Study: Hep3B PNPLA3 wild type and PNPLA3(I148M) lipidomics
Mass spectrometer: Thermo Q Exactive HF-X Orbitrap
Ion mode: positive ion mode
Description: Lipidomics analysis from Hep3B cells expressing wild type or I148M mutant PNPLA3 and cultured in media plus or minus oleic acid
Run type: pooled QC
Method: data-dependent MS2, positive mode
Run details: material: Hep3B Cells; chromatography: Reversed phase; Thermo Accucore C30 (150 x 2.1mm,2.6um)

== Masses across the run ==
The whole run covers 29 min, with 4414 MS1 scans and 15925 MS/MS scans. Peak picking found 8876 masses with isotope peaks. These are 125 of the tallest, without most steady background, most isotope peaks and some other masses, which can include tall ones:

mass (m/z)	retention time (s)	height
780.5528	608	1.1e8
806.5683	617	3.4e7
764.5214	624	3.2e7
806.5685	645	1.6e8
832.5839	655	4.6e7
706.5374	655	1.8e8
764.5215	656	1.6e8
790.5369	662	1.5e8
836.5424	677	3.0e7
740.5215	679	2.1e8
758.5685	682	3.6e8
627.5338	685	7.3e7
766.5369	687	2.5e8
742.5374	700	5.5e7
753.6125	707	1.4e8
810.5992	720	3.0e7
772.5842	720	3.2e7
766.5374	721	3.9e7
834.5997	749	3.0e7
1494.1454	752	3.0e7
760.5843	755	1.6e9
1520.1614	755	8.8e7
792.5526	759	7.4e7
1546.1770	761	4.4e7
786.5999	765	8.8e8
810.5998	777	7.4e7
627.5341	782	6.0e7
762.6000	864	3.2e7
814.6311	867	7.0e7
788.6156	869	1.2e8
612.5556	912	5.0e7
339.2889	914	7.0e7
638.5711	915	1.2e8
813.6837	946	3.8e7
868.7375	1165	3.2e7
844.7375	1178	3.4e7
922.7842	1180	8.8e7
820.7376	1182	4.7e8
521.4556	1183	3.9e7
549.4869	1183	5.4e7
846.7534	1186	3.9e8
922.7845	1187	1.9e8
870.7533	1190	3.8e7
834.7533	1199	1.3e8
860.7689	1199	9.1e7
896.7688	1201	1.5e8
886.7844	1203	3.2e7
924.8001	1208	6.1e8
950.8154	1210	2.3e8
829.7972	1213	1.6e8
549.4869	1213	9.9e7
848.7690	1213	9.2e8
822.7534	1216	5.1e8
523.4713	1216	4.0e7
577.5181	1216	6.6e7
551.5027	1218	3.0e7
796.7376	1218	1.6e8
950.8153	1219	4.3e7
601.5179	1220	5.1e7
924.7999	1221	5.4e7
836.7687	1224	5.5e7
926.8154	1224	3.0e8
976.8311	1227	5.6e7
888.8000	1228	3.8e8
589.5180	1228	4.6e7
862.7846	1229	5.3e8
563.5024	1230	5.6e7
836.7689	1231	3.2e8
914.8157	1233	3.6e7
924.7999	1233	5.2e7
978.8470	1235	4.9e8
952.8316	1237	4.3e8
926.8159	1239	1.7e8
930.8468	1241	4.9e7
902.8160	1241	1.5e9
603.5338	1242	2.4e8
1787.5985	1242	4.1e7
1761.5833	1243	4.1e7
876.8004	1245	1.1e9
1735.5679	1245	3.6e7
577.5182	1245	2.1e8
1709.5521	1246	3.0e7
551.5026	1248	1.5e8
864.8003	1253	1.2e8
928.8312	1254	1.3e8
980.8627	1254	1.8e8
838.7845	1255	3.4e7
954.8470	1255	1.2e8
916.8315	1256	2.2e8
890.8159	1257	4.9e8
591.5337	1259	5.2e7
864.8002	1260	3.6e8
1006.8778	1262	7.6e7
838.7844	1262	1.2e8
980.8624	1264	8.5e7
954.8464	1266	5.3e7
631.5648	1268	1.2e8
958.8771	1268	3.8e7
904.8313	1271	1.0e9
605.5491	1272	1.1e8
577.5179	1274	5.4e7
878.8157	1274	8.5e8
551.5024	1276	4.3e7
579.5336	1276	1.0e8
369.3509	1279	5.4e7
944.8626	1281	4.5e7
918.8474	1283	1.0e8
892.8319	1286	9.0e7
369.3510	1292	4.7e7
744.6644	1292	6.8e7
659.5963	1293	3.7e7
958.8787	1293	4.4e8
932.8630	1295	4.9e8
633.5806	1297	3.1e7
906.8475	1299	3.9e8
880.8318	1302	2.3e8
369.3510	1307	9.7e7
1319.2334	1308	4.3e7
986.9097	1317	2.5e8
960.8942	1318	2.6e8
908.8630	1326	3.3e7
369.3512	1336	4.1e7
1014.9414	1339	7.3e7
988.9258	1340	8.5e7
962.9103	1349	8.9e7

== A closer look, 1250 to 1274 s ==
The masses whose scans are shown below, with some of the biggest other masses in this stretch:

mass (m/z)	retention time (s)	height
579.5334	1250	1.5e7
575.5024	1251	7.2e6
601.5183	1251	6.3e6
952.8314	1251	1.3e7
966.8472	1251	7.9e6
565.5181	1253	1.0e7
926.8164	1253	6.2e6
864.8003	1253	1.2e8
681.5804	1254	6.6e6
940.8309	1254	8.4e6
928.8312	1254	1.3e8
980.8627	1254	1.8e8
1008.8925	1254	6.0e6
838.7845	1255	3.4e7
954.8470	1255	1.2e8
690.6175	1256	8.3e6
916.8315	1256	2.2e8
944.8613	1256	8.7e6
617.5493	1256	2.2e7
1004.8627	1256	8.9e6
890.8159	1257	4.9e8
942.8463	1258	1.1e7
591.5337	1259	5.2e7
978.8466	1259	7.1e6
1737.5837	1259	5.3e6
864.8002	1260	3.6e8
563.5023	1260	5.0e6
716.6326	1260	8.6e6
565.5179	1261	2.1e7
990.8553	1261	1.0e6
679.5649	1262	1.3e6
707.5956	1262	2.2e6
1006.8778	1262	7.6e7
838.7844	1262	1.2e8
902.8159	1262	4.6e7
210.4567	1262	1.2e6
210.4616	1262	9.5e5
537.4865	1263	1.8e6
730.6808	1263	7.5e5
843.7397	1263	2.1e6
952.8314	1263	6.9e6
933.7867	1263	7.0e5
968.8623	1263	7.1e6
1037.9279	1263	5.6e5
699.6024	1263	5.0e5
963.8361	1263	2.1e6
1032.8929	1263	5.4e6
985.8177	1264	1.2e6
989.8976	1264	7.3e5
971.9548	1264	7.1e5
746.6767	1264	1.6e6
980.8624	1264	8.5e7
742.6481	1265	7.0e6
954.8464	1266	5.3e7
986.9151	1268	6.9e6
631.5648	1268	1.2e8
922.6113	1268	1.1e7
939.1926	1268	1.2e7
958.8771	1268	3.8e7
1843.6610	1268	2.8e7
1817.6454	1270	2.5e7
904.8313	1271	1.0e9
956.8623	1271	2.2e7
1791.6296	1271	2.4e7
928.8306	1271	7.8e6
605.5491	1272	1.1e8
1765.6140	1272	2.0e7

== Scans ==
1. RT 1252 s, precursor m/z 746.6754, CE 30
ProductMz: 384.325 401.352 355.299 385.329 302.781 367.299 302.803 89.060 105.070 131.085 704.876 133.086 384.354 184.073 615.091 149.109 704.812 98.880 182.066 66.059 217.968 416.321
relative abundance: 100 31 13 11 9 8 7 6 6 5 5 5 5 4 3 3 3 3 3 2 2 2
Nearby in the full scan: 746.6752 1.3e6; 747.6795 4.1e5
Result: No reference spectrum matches. Formula candidates: C46H88N3O4+, score 0.43.

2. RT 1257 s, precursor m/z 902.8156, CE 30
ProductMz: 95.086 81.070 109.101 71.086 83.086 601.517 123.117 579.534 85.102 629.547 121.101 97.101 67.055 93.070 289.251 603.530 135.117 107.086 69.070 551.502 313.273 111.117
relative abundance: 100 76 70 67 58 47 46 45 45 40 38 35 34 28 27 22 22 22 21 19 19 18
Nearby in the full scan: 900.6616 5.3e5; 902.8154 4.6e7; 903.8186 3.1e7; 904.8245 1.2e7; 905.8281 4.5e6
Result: Best ion formula, uncertain: C57H108NO6+.

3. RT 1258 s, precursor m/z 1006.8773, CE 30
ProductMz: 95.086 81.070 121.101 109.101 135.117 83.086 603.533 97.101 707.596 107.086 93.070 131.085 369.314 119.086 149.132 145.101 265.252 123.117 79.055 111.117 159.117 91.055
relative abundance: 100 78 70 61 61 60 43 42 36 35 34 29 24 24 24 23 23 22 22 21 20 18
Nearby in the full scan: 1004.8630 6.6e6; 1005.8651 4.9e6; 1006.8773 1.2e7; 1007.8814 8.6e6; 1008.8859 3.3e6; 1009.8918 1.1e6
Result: triacylglycerol; TG 62:7; C65H112O6; [M+NH4]+.

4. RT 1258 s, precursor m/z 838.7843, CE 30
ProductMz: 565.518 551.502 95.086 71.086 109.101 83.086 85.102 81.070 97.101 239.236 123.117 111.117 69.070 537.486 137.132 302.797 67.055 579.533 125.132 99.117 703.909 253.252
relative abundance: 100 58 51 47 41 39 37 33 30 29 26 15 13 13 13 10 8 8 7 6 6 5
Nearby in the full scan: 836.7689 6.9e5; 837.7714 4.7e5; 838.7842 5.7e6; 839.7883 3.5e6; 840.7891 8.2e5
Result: Peaks explained: 109.101 C8H13+, 95.086 C7H11+, 85.102 C6H13+, 83.086 C6H11+, 81.070 C6H9+, 71.086 C5H11+. [M+NH4]+ of TG 49:0, C52H100O6 (rule-based lipid annotation).

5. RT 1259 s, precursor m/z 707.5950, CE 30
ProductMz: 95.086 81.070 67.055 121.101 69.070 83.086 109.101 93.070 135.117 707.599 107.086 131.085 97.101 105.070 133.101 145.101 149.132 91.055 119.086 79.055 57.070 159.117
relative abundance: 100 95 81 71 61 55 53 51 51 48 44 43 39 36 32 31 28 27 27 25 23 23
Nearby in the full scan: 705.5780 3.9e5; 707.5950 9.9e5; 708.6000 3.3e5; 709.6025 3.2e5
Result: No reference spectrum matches. Formula candidates: C47H79O4+, score 0.28.

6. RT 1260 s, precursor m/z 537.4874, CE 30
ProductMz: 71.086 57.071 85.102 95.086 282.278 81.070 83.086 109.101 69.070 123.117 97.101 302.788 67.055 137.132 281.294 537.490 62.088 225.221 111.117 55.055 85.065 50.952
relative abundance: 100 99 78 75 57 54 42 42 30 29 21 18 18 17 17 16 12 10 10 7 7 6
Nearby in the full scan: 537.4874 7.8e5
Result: Fragments: 85.102 C6H13+, 71.086 C5H11+, 57.071 C4H9+. Best ion formula, uncertain: C34H65O4+.

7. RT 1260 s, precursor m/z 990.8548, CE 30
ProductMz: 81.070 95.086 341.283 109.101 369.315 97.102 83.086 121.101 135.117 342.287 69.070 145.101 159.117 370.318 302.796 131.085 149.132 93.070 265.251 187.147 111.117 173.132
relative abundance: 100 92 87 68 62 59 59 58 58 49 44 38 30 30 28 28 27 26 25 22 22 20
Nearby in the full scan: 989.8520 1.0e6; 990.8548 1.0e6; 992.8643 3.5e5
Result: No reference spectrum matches. Formula: undetermined.

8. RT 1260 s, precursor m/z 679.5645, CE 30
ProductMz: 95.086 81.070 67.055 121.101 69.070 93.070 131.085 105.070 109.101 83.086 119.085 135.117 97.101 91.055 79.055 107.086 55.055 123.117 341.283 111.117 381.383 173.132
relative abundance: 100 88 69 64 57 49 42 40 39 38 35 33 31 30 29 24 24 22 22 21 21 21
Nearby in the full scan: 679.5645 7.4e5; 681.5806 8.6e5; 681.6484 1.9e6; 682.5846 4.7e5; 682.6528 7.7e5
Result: Assigned product ions: 121.101 C9H13+, 95.086 C7H11+, 81.070 C6H9+, 67.055 C5H7+. Likely formula C45H76O5 ([M+H-H2O]+, ion C45H75O4+). Estimated probability 0.77.

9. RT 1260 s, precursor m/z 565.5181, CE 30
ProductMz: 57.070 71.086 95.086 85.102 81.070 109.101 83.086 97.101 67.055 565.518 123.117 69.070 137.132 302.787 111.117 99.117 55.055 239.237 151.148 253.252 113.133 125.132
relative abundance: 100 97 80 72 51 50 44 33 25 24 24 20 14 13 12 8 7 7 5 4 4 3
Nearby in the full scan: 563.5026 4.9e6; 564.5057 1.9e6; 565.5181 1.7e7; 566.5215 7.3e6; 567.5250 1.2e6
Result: Ion formula C36H69O4+; adduct and structure open. Estimated probability 0.93. Likely class: Glycerolipids.

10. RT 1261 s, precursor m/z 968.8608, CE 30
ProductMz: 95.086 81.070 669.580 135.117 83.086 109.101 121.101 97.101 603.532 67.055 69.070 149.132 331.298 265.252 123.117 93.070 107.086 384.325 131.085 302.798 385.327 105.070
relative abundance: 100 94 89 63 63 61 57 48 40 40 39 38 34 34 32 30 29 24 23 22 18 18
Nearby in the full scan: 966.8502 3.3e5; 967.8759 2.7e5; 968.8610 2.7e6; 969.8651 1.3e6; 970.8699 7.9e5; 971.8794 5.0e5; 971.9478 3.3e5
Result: Assigned ions: 135.117 C10H15+, 121.101 C9H13+, 109.101 C8H13+, 95.086 C7H11+, 83.086 C6H11+, 81.070 C6H9+. Formula only (level 4): C62H110O6, [M+NH4]+.

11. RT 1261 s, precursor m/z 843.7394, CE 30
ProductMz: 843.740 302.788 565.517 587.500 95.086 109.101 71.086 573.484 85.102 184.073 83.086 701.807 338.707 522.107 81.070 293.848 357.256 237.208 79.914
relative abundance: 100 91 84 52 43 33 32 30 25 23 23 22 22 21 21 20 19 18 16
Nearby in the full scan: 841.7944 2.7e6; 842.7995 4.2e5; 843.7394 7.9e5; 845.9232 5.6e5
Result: Appears at about the same time as scan 4, and the two masses fit one molecule, C52H100O6, as [M+NH4]+ there and [M+Na]+ here. That would make the ion C52H100NaO6+.

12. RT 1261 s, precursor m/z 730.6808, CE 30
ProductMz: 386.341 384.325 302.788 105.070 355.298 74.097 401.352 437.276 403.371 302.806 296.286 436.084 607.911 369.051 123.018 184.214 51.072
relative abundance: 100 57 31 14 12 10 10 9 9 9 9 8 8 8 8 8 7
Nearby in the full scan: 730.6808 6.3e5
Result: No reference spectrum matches. Formula: undetermined.

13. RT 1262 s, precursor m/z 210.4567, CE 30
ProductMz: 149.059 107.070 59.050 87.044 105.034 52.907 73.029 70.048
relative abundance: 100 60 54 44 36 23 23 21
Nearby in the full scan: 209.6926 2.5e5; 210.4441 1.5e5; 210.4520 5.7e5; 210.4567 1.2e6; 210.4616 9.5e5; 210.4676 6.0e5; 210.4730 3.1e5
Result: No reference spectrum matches. Formula: undetermined. The spectrum may be mixed.

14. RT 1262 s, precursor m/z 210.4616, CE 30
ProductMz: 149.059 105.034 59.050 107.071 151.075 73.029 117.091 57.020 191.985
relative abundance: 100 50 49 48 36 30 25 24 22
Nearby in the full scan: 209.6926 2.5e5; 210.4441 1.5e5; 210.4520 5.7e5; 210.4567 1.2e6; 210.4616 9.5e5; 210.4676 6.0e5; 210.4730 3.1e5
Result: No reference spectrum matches. Formula: undetermined. The spectrum may be mixed.

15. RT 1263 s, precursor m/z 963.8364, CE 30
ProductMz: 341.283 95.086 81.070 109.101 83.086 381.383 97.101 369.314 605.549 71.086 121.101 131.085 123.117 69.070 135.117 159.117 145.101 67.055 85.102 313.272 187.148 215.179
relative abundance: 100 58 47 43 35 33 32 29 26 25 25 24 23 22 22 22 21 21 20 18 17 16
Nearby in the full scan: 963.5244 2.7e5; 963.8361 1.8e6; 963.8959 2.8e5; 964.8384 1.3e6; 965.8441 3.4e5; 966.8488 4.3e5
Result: Assigned product ions: 109.101 C8H13+, 95.086 C7H11+, 83.086 C6H11+, 81.070 C6H9+. Best ion formula, uncertain: C63H111O6+. Estimated probability 0.86. Likely class: Glycerolipids.

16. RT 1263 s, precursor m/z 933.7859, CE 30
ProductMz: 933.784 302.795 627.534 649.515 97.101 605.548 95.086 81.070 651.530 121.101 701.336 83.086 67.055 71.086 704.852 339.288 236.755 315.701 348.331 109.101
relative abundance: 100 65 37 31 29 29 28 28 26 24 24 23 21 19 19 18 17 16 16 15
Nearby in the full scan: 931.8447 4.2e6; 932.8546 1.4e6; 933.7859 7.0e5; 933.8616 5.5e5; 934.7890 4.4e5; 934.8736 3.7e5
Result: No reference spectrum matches. Formula: undetermined.

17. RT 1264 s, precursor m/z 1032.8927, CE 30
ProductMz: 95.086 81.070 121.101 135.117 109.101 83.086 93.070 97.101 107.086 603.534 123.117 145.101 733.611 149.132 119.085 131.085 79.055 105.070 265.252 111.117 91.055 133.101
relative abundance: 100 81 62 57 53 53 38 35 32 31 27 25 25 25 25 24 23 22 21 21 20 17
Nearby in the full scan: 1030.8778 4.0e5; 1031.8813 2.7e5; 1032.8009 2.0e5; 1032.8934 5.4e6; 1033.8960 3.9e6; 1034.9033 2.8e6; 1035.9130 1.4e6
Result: Peaks explained: 95.086 C7H11+, 81.070 C6H9+. Best ion formula, uncertain: C67H118NO6+.

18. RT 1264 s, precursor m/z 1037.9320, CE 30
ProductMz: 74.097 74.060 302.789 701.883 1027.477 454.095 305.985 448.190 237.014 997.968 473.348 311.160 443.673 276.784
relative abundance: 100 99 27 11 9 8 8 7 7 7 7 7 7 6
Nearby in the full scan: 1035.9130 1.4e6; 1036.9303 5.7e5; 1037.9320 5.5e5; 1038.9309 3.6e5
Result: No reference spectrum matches. Formula: undetermined.

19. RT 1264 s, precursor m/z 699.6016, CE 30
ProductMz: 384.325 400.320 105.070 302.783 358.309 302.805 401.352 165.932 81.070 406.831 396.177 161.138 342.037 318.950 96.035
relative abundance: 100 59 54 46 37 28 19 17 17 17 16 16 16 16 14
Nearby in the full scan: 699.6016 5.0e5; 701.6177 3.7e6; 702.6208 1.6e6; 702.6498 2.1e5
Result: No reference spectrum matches. Formula: undetermined.

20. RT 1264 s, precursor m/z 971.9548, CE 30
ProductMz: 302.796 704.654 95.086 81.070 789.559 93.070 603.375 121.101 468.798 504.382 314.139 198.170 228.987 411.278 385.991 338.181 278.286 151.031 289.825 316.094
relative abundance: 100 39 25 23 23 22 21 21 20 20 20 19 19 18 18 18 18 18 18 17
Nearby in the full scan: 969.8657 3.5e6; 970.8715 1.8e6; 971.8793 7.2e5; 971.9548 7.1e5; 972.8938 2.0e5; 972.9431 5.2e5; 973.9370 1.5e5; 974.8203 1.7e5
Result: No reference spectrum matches. Formula: undetermined. The spectrum may be mixed.

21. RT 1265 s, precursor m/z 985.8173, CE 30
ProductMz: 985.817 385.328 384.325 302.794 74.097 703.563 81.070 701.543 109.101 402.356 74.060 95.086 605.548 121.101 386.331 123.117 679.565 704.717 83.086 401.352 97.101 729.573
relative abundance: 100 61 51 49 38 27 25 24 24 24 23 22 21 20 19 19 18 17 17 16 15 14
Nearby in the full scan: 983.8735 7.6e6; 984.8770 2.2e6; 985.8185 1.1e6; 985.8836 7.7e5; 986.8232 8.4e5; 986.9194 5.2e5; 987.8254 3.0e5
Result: Appears at about the same time as scan 15, and together they fit one molecule, C63H110O6, as [M+H]+ there and [M+Na]+ here. The ion is then C63H110NaO6+.

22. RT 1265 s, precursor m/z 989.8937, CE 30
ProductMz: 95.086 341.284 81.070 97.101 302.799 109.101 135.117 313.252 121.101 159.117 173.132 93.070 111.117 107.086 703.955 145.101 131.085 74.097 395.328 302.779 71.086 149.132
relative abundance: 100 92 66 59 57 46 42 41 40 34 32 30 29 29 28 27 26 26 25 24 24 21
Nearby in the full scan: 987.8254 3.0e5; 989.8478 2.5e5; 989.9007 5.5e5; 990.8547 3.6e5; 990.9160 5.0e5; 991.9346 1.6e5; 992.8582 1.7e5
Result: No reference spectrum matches. Formula: undetermined.

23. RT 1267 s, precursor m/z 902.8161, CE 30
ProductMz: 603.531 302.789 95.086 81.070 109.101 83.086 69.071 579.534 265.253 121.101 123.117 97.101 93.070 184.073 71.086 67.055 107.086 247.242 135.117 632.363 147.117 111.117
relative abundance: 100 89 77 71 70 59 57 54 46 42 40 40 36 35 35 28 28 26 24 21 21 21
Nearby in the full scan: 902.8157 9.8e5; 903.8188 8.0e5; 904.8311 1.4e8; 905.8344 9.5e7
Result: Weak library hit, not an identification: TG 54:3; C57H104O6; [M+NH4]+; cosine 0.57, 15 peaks. Formula: undetermined.

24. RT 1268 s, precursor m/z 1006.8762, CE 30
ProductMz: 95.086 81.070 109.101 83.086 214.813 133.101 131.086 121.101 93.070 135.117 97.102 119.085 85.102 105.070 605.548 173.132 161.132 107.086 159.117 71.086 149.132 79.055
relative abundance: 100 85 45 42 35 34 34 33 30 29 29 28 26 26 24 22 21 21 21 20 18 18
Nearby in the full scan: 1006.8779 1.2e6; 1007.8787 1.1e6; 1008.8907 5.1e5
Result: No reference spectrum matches. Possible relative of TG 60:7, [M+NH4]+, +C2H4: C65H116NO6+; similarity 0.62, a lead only. Formula: undetermined.

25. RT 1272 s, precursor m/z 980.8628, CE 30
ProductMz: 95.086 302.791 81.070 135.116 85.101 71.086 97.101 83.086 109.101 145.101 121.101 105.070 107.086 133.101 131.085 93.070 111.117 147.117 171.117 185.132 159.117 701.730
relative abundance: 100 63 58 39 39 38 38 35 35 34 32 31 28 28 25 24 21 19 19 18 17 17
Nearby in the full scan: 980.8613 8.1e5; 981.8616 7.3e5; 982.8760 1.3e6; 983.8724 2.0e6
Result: Appears at about the same time as scan 15, and together they fit one molecule, C63H110O6, as [M+H]+ there and [M+NH4]+ here. So this ion is probably C63H114NO6+.

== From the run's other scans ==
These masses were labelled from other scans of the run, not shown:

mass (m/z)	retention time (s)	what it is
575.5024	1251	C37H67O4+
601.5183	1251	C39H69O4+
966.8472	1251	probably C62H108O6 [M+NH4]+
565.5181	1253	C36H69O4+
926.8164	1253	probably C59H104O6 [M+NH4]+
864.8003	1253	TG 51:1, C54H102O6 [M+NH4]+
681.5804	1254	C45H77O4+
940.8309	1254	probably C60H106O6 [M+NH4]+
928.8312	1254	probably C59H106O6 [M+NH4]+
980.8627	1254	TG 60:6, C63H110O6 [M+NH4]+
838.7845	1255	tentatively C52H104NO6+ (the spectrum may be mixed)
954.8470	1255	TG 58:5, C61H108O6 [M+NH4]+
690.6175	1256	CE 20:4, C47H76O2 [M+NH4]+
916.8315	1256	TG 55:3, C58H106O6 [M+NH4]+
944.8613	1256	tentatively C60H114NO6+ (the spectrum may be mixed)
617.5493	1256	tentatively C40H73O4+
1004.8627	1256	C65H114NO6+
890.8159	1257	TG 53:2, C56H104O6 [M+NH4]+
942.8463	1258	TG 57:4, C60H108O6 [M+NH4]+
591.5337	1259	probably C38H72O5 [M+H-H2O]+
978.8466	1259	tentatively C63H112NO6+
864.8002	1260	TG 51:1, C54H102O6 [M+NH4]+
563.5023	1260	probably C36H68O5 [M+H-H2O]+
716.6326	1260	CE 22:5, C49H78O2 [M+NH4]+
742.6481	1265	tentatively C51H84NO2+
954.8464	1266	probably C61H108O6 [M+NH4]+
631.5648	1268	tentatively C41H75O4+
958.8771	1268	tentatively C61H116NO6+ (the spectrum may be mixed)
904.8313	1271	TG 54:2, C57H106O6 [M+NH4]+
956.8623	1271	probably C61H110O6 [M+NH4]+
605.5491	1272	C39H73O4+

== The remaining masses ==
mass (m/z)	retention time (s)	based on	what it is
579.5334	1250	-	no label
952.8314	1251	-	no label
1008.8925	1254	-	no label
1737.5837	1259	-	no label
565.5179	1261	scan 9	C36H69O4+
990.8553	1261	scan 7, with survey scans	probably an isotope peak of 989.8498
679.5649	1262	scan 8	probably C45H76O5 [M+H-H2O]+
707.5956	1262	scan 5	no label
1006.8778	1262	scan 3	TG 62:7, C65H112O6 [M+NH4]+
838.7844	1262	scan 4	TG 49:0, C52H100O6 [M+NH4]+
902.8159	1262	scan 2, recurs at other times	tentatively C57H108NO6+ (perhaps background, or a peak's tail)
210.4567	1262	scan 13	no label
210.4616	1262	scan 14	no label
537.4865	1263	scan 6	tentatively C34H65O4+
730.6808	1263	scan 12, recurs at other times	no label (perhaps background, or a peak's tail)
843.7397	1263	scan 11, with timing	probably [M+Na]+ of the molecule that gives 838.7844 (TG 49:0)
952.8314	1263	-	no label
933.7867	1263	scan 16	no label
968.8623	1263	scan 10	probably C62H110O6 [M+NH4]+
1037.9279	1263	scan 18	no label
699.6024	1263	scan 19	no label
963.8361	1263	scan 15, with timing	probably [M+H]+ of the molecule that gives 980.8624 (tentatively C63H110O6)
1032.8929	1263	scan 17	tentatively C67H118NO6+
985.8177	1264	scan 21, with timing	probably [M+Na]+ of the molecule that gives 980.8624 (tentatively C63H110O6)
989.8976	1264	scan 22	no label
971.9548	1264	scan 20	no label
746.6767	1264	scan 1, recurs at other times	no label (perhaps background, or a peak's tail)
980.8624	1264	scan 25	tentatively C63H114NO6+, which with 963.8361 and 985.8177 fits [M+NH4]+ of C63H110O6
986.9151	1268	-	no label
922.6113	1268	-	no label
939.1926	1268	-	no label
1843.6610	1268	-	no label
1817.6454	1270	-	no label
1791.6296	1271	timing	probably [2M+NH4]+ of the molecule that gives 904.8313 (TG 54:2)
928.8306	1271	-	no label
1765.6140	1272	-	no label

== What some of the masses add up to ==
- At 1262 s, 2 masses probably come from one molecule, TG 49:0 (C52H100O6): 838.7844 [M+NH4]+ and 843.7397 [M+Na]+.
- At 1264 s, 3 masses probably come from one molecule, C63H110O6: 980.8624 [M+NH4]+, 963.8361 [M+H]+ and 985.8177 [M+Na]+.
- At 1271 s, 2 masses probably come from one molecule, TG 54:2 (C57H106O6): 904.8313 [M+NH4]+ and 1791.6296 [2M+NH4]+.